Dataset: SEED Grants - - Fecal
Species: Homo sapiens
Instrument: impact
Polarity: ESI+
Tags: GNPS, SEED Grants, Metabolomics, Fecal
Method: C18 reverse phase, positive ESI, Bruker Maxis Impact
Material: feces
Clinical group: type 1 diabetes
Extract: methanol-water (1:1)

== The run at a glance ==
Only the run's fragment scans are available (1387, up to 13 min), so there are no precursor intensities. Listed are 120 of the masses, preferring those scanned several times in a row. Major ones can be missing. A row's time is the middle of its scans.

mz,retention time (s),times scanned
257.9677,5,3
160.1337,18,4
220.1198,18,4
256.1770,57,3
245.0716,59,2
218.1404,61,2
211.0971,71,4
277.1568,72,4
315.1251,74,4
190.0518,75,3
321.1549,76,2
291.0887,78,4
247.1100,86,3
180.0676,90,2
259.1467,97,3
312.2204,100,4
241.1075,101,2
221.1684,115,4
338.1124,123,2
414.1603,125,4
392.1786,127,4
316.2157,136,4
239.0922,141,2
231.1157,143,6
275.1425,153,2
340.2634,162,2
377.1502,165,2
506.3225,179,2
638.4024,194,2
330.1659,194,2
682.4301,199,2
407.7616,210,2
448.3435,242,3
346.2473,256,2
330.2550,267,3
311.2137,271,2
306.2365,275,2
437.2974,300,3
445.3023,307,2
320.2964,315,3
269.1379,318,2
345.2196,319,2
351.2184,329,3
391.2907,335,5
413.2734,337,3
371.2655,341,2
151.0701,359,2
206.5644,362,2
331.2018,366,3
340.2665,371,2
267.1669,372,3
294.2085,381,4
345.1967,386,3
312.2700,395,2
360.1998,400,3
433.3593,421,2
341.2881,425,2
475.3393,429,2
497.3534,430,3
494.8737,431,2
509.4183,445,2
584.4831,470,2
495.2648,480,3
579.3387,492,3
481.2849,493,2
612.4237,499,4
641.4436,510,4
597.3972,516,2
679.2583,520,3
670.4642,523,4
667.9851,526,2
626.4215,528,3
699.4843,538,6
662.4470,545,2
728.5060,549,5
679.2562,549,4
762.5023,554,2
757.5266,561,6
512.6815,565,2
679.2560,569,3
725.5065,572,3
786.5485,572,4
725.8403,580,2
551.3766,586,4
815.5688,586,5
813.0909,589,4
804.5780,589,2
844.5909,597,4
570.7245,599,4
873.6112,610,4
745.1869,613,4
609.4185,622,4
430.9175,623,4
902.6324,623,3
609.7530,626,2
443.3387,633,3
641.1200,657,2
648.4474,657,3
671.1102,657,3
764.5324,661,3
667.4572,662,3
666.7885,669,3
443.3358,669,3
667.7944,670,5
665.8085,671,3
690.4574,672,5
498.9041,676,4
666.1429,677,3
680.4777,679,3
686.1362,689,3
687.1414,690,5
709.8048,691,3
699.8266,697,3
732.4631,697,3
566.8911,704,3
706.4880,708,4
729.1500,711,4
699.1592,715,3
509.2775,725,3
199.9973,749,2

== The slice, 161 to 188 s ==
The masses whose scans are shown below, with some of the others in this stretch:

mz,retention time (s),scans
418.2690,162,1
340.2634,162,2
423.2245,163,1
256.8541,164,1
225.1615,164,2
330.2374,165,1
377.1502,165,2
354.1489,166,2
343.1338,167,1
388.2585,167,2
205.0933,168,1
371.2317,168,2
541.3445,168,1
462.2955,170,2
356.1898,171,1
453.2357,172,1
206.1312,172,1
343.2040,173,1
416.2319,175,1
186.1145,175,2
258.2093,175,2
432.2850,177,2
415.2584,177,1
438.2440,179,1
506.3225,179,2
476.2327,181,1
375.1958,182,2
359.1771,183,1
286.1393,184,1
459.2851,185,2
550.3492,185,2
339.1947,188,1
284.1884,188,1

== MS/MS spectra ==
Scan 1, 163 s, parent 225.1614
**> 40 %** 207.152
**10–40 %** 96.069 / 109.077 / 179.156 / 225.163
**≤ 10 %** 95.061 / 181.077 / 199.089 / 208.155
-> Tentatively 8-(1-methylimidazol-2-yl)octanoic acid, Cn1ccnc1CCCCCCCC(=O)O (C12H20N2O2, [M+H]+). Class: Fatty Acyls.
Peak assignments:
225.163 C12H21N2O2+ precursor
207.152 C12H19N2O+
179.156 C11H19N2+
109.077 C6H9N2+
95.061 C5H7N2+
Structure candidates for C12H20N2O2 [M+H]+, most likely first:
50% 8-(1-methylimidazol-2-yl)octanoic acid, Cn1ccnc1CCCCCCCC(=O)O
50% other

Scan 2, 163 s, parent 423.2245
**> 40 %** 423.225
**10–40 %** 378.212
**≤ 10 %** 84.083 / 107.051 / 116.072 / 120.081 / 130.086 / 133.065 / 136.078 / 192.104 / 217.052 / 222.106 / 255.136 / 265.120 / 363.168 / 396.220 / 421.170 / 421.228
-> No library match. No confident formula. By mass alone: 116.072 C5H10NO2+, 84.083 C5H10N+.

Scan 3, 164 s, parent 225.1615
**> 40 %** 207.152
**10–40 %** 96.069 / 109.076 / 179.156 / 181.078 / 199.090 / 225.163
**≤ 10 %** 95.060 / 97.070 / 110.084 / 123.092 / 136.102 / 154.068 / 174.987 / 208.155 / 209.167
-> Ion C12H21N2O2+, likely [M+H]+ of C12H20N2O2; structure open. Class: Fatty Acyls.
Peak assignments:
225.163 C12H21N2O2+ precursor
207.152 C12H19N2O+
179.156 C11H19N2+
109.076 C6H9N2+
95.060 C5H7N2+
Structure candidates for C12H20N2O2 [M+H]+, most likely first:
50% 8-(1-methylimidazol-2-yl)octanoic acid, Cn1ccnc1CCCCCCCC(=O)O
50% other

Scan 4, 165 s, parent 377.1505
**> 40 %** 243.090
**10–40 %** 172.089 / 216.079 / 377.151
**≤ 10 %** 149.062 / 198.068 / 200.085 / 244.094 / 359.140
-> Best structure, with high confidence: Riboflavin, Cc1cc2nc3c(=O)[nH]c(=O)nc-3n(CC(O)C(O)C(O)CO)c2cc1C (C17H20N4O6, [M+H]+). Class: Pteridines and derivatives.
Peak assignments:
377.151 C17H21N4O6+ precursor
359.140 C17H19N4O5+
216.079 C11H10N3O2+
200.085 C11H10N3O+
172.089 C10H10N3+
149.062 C9H9O2+
Structure candidates for C17H20N4O6 [M+H]+, most likely first:
94% Riboflavin, Cc1cc2nc3c(=O)[nH]c(=O)nc-3n(CC(O)C(O)C(O)CO)c2cc1C
6% other

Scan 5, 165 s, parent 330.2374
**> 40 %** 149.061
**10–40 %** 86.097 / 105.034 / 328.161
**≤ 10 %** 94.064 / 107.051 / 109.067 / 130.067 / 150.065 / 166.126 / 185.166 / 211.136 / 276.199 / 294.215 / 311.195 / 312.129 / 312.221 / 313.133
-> Ion C16H32N3O4+, likely [M+H]+ of C16H31N3O4; structure open. This scan alone may not settle the call.
Peak assignments:
211.136 C12H19O3+
185.166 C10H21N2O+
149.061 C9H9O2+
130.067 C9H8N+
109.067 C7H9O+
107.051 C7H7O+
105.034 C7H5O+
94.064 C6H8N+
86.097 C5H12N+
Structure candidates for C16H31N3O4 [M+H]+, most likely first:
7% Leu-Val-Val, CC(C)CC(N)C(=O)NC(C(=O)NC(C(=O)O)C(C)C)C(C)C
4% Ile-Val-Val, CCC(C)C(N)C(=O)NC(C(=O)NC(C(=O)O)C(C)C)C(C)C
4% Val-Leu-Val, CC(C)CC(NC(=O)C(N)C(C)C)C(=O)NC(C(=O)O)C(C)C
85% other

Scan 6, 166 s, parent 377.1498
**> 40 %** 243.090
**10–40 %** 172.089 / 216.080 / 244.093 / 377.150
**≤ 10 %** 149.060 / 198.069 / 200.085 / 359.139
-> Best structure, with high confidence: Riboflavin, Cc1cc2nc3c(=O)[nH]c(=O)nc-3n(CC(O)C(O)C(O)CO)c2cc1C (C17H20N4O6, [M+H]+). Class: Pteridines and derivatives.
Peak assignments:
377.150 C17H21N4O6+ precursor
359.139 C17H19N4O5+
172.089 C10H10N3+
149.060 C9H9O2+
Structure candidates for C17H20N4O6 [M+H]+, most likely first:
94% Riboflavin, Cc1cc2nc3c(=O)[nH]c(=O)nc-3n(CC(O)C(O)C(O)CO)c2cc1C
6% other

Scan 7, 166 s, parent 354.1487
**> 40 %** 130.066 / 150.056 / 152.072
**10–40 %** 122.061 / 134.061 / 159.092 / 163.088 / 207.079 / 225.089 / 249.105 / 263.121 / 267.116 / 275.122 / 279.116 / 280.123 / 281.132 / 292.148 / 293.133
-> Ion formula probably C19H20N3O4+.
Peak assignments:
293.133 C18H17N2O2+
292.148 C18H18N3O+
281.132 C17H17N2O2+
279.116 C17H15N2O2+
275.122 C18H15N2O+
267.116 C16H15N2O2+
263.121 C17H15N2O+
249.105 C16H13N2O+
225.089 C10H13N2O4+
207.079 C10H11N2O3+
163.088 C9H11N2O+
159.092 C10H11N2+
152.072 C8H10NO2+
150.056 C8H8NO2+
134.061 C8H8NO+
130.066 C9H8N+
122.061 C7H8NO+
Structure candidates for C19H19N3O4 [M+H]+, most likely first:
50% Cc1ncc(CO)c(C2NC(C(=O)O)Cc3c2[nH]c2ccccc32)c1O
50% other

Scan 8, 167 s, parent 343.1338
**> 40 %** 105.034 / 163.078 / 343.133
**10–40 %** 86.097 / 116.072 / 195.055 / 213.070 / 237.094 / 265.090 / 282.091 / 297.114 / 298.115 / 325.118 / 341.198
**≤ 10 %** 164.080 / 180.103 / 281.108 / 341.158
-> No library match. No confident formula. Neutral losses: C6H6 to 265.090. By mass alone: 116.072 C5H10NO2+, 86.097 C5H12N+.

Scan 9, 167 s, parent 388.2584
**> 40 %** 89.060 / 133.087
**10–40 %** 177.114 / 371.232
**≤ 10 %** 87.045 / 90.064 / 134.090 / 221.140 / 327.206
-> Best structure, with high confidence: Octaethylene glycol, OCCOCCOCCOCCOCCOCCOCCOCCO (C16H34O9, [M+NH4]+). Class: Organooxygen compounds.
Peak assignments:
371.232 C16H35O9+
327.206 C14H31O8+
177.114 C8H17O4+
133.087 C6H13O3+
89.060 C4H9O2+
Structure candidates for C16H34O9 [M+NH4]+, most likely first:
93% Octaethylene glycol, OCCOCCOCCOCCOCCOCCOCCOCCO
7% other

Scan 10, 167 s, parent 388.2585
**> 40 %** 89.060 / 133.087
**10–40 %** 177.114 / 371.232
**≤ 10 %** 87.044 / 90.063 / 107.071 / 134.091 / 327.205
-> Best structure, with high confidence: Octaethylene glycol, OCCOCCOCCOCCOCCOCCOCCOCCO (C16H34O9, [M+NH4]+). Class: Organooxygen compounds.
Peak assignments:
371.232 C16H35O9+
327.205 C14H31O8+
177.114 C8H17O4+
133.087 C6H13O3+
89.060 C4H9O2+
Structure candidates for C16H34O9 [M+NH4]+, most likely first:
93% Octaethylene glycol, OCCOCCOCCOCCOCCOCCOCCOCCO
7% other

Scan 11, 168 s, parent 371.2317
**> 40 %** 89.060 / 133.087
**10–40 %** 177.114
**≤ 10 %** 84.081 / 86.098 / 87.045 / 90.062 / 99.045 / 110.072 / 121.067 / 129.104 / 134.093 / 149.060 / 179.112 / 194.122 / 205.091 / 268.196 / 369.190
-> Comes out with scan 9, and together they fit one molecule, C16H34O9, as [M+NH4]+ there and [M+H]+ here. Likely Octaethylene glycol, OCCOCCOCCOCCOCCOCCOCCOCCO (C16H34O9, [M+H]+).
Peak assignments:
177.114 C8H17O4+
149.060 C9H9O2+
133.087 C6H13O3+
121.067 C8H9O+
99.045 C5H7O2+
89.060 C4H9O2+
87.045 C4H7O2+
Structure candidates for C16H34O9 [M+H]+, most likely first:
85% Octaethylene glycol, OCCOCCOCCOCCOCCOCCOCCOCCO
15% other

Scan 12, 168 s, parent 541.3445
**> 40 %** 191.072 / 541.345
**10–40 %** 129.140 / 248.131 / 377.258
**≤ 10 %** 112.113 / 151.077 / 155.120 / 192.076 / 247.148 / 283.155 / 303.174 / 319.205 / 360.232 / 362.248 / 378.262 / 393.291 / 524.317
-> Ion C30H45N4O5+, likely [M+H]+ of C30H44N4O5; structure open.
Peak assignments:
541.345 C30H45N4O5+ precursor
524.317 C30H42N3O5+
248.131 C14H18NO3+
191.072 C11H11O3+
155.120 C8H15N2O+
151.077 C9H11O2+
129.140 C7H17N2+
112.113 C7H14N+

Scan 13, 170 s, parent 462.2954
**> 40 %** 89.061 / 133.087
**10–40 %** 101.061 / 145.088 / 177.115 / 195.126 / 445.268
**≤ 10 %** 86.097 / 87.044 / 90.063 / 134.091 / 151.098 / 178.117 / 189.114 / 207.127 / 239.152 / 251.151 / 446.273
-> Ion C19H44NO11+, likely [M+NH4]+ of C19H40O11; structure open.
Peak assignments:
445.268 C19H41O11+
251.151 C11H23O6+
239.152 C10H23O6+
195.126 C8H19O5+
189.114 C9H17O4+
177.115 C8H17O4+
151.098 C6H15O4+
145.088 C7H13O3+
133.087 C6H13O3+
101.061 C5H9O2+
89.061 C4H9O2+
87.044 C4H7O2+
Structure candidates for C19H40O11 [M+NH4]+, most likely first:
8% OCCOCCOCCOCCOCCOCCOCCOCCOCC(O)CO (in silico)
3% OCCOCCOCCOCCOCCOCCOCCOCCOCCOCO
89% other

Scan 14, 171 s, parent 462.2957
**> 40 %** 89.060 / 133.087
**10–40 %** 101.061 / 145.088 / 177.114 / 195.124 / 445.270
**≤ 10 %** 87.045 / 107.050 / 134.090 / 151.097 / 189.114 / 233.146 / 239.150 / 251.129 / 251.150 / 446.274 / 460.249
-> Ion C19H44NO11+, likely [M+NH4]+ of C19H40O11; structure open.
Peak assignments:
445.270 C19H41O11+
251.150 C11H23O6+
251.129 C14H19O4+
239.150 C10H23O6+
195.124 C8H19O5+
189.114 C9H17O4+
177.114 C8H17O4+
151.097 C6H15O4+
145.088 C7H13O3+
133.087 C6H13O3+
107.050 C7H7O+
101.061 C5H9O2+
89.060 C4H9O2+
87.045 C4H7O2+
Structure candidates for C19H40O11 [M+NH4]+, most likely first:
8% OCCOCCOCCOCCOCCOCCOCCOCCOCC(O)CO (in silico)
3% OCCOCCOCCOCCOCCOCCOCCOCCOCCOCO
89% other

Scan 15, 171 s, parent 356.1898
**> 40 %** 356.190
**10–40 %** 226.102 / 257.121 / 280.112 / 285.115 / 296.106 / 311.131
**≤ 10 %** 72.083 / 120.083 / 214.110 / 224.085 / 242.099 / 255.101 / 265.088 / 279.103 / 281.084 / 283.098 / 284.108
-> The ion is C21H26NO4+.
Peak assignments:
356.190 C21H26NO4+ precursor
311.131 C19H19O4+
285.115 C17H17O4+
283.098 C17H15O4+
279.103 C18H15O3+
257.121 C16H17O3+
255.101 C16H15O3+
242.099 C18H12N+
214.110 C10H16NO4+
120.083 C8H10N+
72.083 C4H10N+

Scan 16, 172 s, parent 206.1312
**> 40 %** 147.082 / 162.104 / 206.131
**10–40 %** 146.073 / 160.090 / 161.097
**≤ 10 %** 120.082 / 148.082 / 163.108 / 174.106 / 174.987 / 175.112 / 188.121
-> Tentatively 2-(2-amino-5,6-dimethylbenzimidazol-1-yl)ethanol, Cc1cc2nc(N)n(CCO)c2cc1C (C11H15N3O, [M+H]+). Class: Benzimidazoles.
Peak assignments:
206.131 C11H16N3O+ precursor
188.121 C11H14N3+
174.106 C10H12N3+
162.104 C9H12N3+
147.082 C10H11O+
146.073 C8H8N3+
120.082 C8H10N+
Structure candidates for C11H15N3O [M+H]+, most likely first:
67% 2-(2-amino-5,6-dimethylbenzimidazol-1-yl)ethanol, Cc1cc2nc(N)n(CCO)c2cc1C
33% other

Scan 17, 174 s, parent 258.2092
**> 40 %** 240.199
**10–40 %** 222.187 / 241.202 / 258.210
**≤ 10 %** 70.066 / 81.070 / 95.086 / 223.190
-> Ion C14H28NO3+, likely [M+H]+ of C14H27NO3; structure open.
Peak assignments:
258.210 C14H28NO3+ precursor
240.199 C14H26NO2+
222.187 C14H24NO+
Structure candidates for C14H27NO3 [M+H]+, most likely first:
21% CC1NC(CCCCCCCC(=O)O)CCC1O
79% other

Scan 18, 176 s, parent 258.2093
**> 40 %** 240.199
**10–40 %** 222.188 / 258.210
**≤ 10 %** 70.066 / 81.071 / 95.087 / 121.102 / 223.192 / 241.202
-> Ion C14H28NO3+, likely [M+H]+ of C14H27NO3; structure open.
Peak assignments:
258.210 C14H28NO3+ precursor
240.199 C14H26NO2+
222.188 C14H24NO+
95.087 C7H11+
81.071 C6H9+
70.066 C4H8N+
Structure candidates for C14H27NO3 [M+H]+, most likely first:
21% CC1NC(CCCCCCCC(=O)O)CCC1O
79% other

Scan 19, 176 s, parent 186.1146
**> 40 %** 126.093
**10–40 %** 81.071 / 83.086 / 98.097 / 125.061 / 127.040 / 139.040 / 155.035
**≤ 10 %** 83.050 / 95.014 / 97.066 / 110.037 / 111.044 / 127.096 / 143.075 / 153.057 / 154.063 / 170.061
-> Ion C9H16NO3+, likely [M+H]+ of C9H15NO3; structure open.
Peak assignments:
127.040 C6H7O3+
126.093 C7H12NO+
125.061 C7H9O2+
111.044 C6H7O2+
98.097 C6H12N+
97.066 C6H9O+
95.014 C5H3O2+
83.086 C6H11+
83.050 C5H7O+
81.071 C6H9+

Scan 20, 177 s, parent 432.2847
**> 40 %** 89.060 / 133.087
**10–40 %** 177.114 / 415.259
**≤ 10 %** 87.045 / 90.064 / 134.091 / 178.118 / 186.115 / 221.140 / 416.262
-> Likely Nonaethylene glycol, OCCOCCOCCOCCOCCOCCOCCOCCOCCO (C18H38O10, [M+NH4]+). Class: Organooxygen compounds.
Peak assignments:
415.259 C18H39O10+
221.140 C10H21O5+
186.115 C9H16NO3+
177.114 C8H17O4+
133.087 C6H13O3+
89.060 C4H9O2+
Structure candidates for C18H38O10 [M+NH4]+, most likely first:
87% Nonaethylene glycol, OCCOCCOCCOCCOCCOCCOCCOCCOCCO
13% other

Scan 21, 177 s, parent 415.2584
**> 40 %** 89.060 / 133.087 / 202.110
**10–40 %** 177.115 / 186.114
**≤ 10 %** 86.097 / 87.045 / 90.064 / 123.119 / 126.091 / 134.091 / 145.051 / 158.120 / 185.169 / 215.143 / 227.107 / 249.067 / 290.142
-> Comes out with scan 20, and the two masses fit one molecule, C18H38O10, as [M+NH4]+ there and [M+H]+ here. Likely Nonaethylene glycol, OCCOCCOCCOCCOCCOCCOCCOCCOCCO (C18H38O10, [M+H]+). Class: Organooxygen compounds.
Peak assignments:
227.107 C15H15O2+
177.115 C8H17O4+
145.051 C6H9O4+
133.087 C6H13O3+
123.119 C9H15+
89.060 C4H9O2+
87.045 C4H7O2+
Structure candidates for C18H38O10 [M+H]+, most likely first:
77% Nonaethylene glycol, OCCOCCOCCOCCOCCOCCOCCOCCOCCO
23% other

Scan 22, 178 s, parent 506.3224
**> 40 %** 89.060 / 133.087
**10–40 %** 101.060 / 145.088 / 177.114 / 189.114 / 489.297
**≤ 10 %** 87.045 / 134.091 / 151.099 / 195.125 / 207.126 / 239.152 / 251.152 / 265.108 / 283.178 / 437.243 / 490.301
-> Ion C21H48NO12+, likely [M+NH4]+ of C21H44O12; structure open.
Peak assignments:
489.297 C21H45O12+
265.108 C14H17O5+
239.152 C10H23O6+
195.125 C8H19O5+
189.114 C9H17O4+
177.114 C8H17O4+
145.088 C7H13O3+
133.087 C6H13O3+
101.060 C5H9O2+
89.060 C4H9O2+
Structure candidates for C21H44O12 [M+NH4]+, most likely first:
6% OCCOCCOCCOCCOCCOCC(O)COCCOCCOCCOCCO (in silico)
6% OCCOCCOCCOCCOCCOCCOCC(O)COCCOCCOCCO (in silico)
88% other

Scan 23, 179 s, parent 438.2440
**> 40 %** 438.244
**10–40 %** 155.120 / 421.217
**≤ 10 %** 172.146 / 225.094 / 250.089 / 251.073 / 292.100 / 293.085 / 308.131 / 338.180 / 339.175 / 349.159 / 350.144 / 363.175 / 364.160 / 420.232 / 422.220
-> Likely Lunarine, O=C1CCC23C=CC(=O)NCCCCNCCCNC(=O)C=Cc4ccc(c2c4)OC3C1 (C25H31N3O4, [M+H]+). Class: Coumarans.
Peak assignments:
438.244 C25H32N3O4+ precursor
421.217 C25H29N2O4+
420.232 C25H30N3O3+
364.160 C22H22NO4+
363.175 C22H23N2O3+
350.144 C21H20NO4+
349.159 C21H21N2O3+
338.180 C21H24NO3+
308.131 C19H18NO3+
293.085 C18H13O4+
292.100 C18H14NO3+
251.073 C16H11O3+
250.089 C16H12NO2+
225.094 C15H13O2+
172.146 C8H18N3O+
155.120 C8H15N2O+
Structure candidates for C25H31N3O4 [M+H]+, most likely first:
84% Lunarine, O=C1CCC23C=CC(=O)NCCCCNCCCNC(=O)C=Cc4ccc(c2c4)OC3C1
11% O=C1CCC23C=CC(=O)NCCCNCCCCNC(=O)C=Cc4ccc(c2c4)OC3C1
5% other

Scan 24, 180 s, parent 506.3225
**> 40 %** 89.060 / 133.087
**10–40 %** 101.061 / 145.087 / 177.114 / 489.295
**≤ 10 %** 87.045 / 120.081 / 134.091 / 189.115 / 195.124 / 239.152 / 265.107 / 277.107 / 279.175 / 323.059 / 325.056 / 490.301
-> Ion C21H48NO12+, likely [M+NH4]+ of C21H44O12; structure open.
Peak assignments:
489.295 C21H45O12+
277.107 C15H17O5+
265.107 C14H17O5+
239.152 C10H23O6+
195.124 C8H19O5+
189.115 C9H17O4+
177.114 C8H17O4+
145.087 C7H13O3+
133.087 C6H13O3+
101.061 C5H9O2+
89.060 C4H9O2+
87.045 C4H7O2+
Structure candidates for C21H44O12 [M+NH4]+, most likely first:
6% OCCOCCOCCOCCOCCOCC(O)COCCOCCOCCOCCO (in silico)
6% OCCOCCOCCOCCOCCOCCOCC(O)COCCOCCOCCO (in silico)
88% other

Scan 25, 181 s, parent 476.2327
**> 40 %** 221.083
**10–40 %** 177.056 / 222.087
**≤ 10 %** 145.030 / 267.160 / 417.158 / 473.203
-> Ion formula probably C25H34NO8+.
Peak assignments:
417.158 C22H25O8+
221.083 C12H13O4+
177.056 C10H9O3+

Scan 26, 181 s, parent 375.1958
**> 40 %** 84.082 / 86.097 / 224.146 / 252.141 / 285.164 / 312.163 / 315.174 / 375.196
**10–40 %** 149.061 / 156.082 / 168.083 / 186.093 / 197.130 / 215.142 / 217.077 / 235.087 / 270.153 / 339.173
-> Ion formula probably C20H27N2O5+.
Peak assignments:
375.196 C20H27N2O5+ precursor
339.173 C20H23N2O3+
315.174 C18H23N2O3+
312.163 C19H22NO3+
285.164 C17H21N2O2+
270.153 C17H20NO2+
252.141 C17H18NO+
224.146 C16H18N+
215.142 C10H19N2O3+
197.130 C10H17N2O2+
186.093 C12H12NO+
168.083 C12H10N+
156.082 C11H10N+
149.061 C9H9O2+
86.097 C5H12N+
84.082 C5H10N+

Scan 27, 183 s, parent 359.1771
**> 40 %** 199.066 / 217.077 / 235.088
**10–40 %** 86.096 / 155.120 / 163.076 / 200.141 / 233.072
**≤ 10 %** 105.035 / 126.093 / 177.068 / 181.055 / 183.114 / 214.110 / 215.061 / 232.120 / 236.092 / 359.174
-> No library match. Candidate ion formulas, none certain: C15H27N4O4S+ 0.18; C20H24FN2O3+ 0.11. By mass alone: 86.096 C5H12N+.

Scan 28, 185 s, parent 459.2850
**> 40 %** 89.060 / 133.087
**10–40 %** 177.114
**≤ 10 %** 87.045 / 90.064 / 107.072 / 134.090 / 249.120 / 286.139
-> Likely decaethylene glycol, OCCOCCOCCOCCOCCOCCOCCOCCOCCOCCO (C20H42O11, [M+H]+). Class: Organooxygen compounds.
Peak assignments:
177.114 C8H17O4+
133.087 C6H13O3+
89.060 C4H9O2+
87.045 C4H7O2+
Structure candidates for C20H42O11 [M+H]+, most likely first:
89% decaethylene glycol, OCCOCCOCCOCCOCCOCCOCCOCCOCCOCCO
11% other

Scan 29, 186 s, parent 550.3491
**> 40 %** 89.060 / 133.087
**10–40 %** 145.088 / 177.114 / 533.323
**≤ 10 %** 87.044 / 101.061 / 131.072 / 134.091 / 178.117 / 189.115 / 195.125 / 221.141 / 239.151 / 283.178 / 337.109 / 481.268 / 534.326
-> [M+NH4]+ of C23H48O13; a weak lead is OCCOCCOCCOCC(COCCOCCO)(COCCOCCO)COCCOCCO or something close to it.
Peak assignments:
533.323 C23H49O13+
239.151 C10H23O6+
221.141 C10H21O5+
189.115 C9H17O4+
177.114 C8H17O4+
145.088 C7H13O3+
133.087 C6H13O3+
101.061 C5H9O2+
89.060 C4H9O2+

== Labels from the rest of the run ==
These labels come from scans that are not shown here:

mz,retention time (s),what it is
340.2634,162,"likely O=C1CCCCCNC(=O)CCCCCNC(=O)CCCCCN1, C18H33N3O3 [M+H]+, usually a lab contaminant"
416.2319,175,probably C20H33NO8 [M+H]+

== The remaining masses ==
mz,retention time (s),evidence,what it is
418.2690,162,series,"likely a PEG-type polymer or detergent, in a series with steps of C2H4O"
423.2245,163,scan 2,unknown
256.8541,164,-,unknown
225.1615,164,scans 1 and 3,"tentatively 8-(1-methylimidazol-2-yl)octanoic acid, C12H20N2O2 [M+H]+"
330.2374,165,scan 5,probably C16H31N3O4 [M+H]+
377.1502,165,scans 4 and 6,"Riboflavin, C17H20N4O6 [M+H]+"
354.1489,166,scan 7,tentatively C19H20N3O4+
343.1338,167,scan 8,unknown
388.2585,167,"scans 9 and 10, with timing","probably [M+NH4]+ of the molecule that gives 371.2317 (likely Octaethylene glycol), usually a lab contaminant"
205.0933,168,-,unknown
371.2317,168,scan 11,"likely Octaethylene glycol, C16H34O9 [M+H]+, usually a lab contaminant"
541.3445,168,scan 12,probably C30H44N4O5 [M+H]+
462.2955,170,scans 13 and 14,"probably C19H40O11 [M+NH4]+, in a PEG-type series, so probably a contaminant"
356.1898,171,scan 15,C21H26NO4+
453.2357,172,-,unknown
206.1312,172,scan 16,"tentatively 2-(2-amino-5,6-dimethylbenzimidazol-1-yl)ethanol, C11H15N3O [M+H]+"
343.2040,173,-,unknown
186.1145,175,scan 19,probably C9H15NO3 [M+H]+
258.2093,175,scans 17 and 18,probably C14H27NO3 [M+H]+
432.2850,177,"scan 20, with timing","probably [M+NH4]+ of the molecule that gives 415.2584 (likely Nonaethylene glycol), usually a lab contaminant"
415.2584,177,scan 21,"likely Nonaethylene glycol, C18H38O10 [M+H]+, usually a lab contaminant"
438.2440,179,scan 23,"likely Lunarine, C25H31N3O4 [M+H]+"
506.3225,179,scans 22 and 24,"probably C21H44O12 [M+NH4]+, in a PEG-type series, so probably a contaminant"
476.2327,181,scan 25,tentatively C25H34NO8+
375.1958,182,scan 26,tentatively C20H27N2O5+
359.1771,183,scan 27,unknown
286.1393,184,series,"likely a PEG-type polymer or detergent, in a series with steps of C2H4O"
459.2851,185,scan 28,"likely decaethylene glycol, C20H42O11 [M+H]+, usually a lab contaminant"
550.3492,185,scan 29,"tentatively OCCOCCOCCOCC(COCCOCCO)(COCCOCCO)COCCOCCO or an isomer, C23H48O13 [M+NH4]+, usually a lab contaminant"
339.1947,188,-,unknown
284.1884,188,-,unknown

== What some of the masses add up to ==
- At 168 s, 2 masses probably come from one molecule, likely Octaethylene glycol (C16H34O9), usually a lab contaminant: 371.2317 [M+H]+ and 388.2585 [M+NH4]+.
- At 177 s, 2 masses probably come from one molecule, likely Nonaethylene glycol (C18H38O10), usually a lab contaminant: 415.2584 [M+H]+ and 432.2850 [M+NH4]+.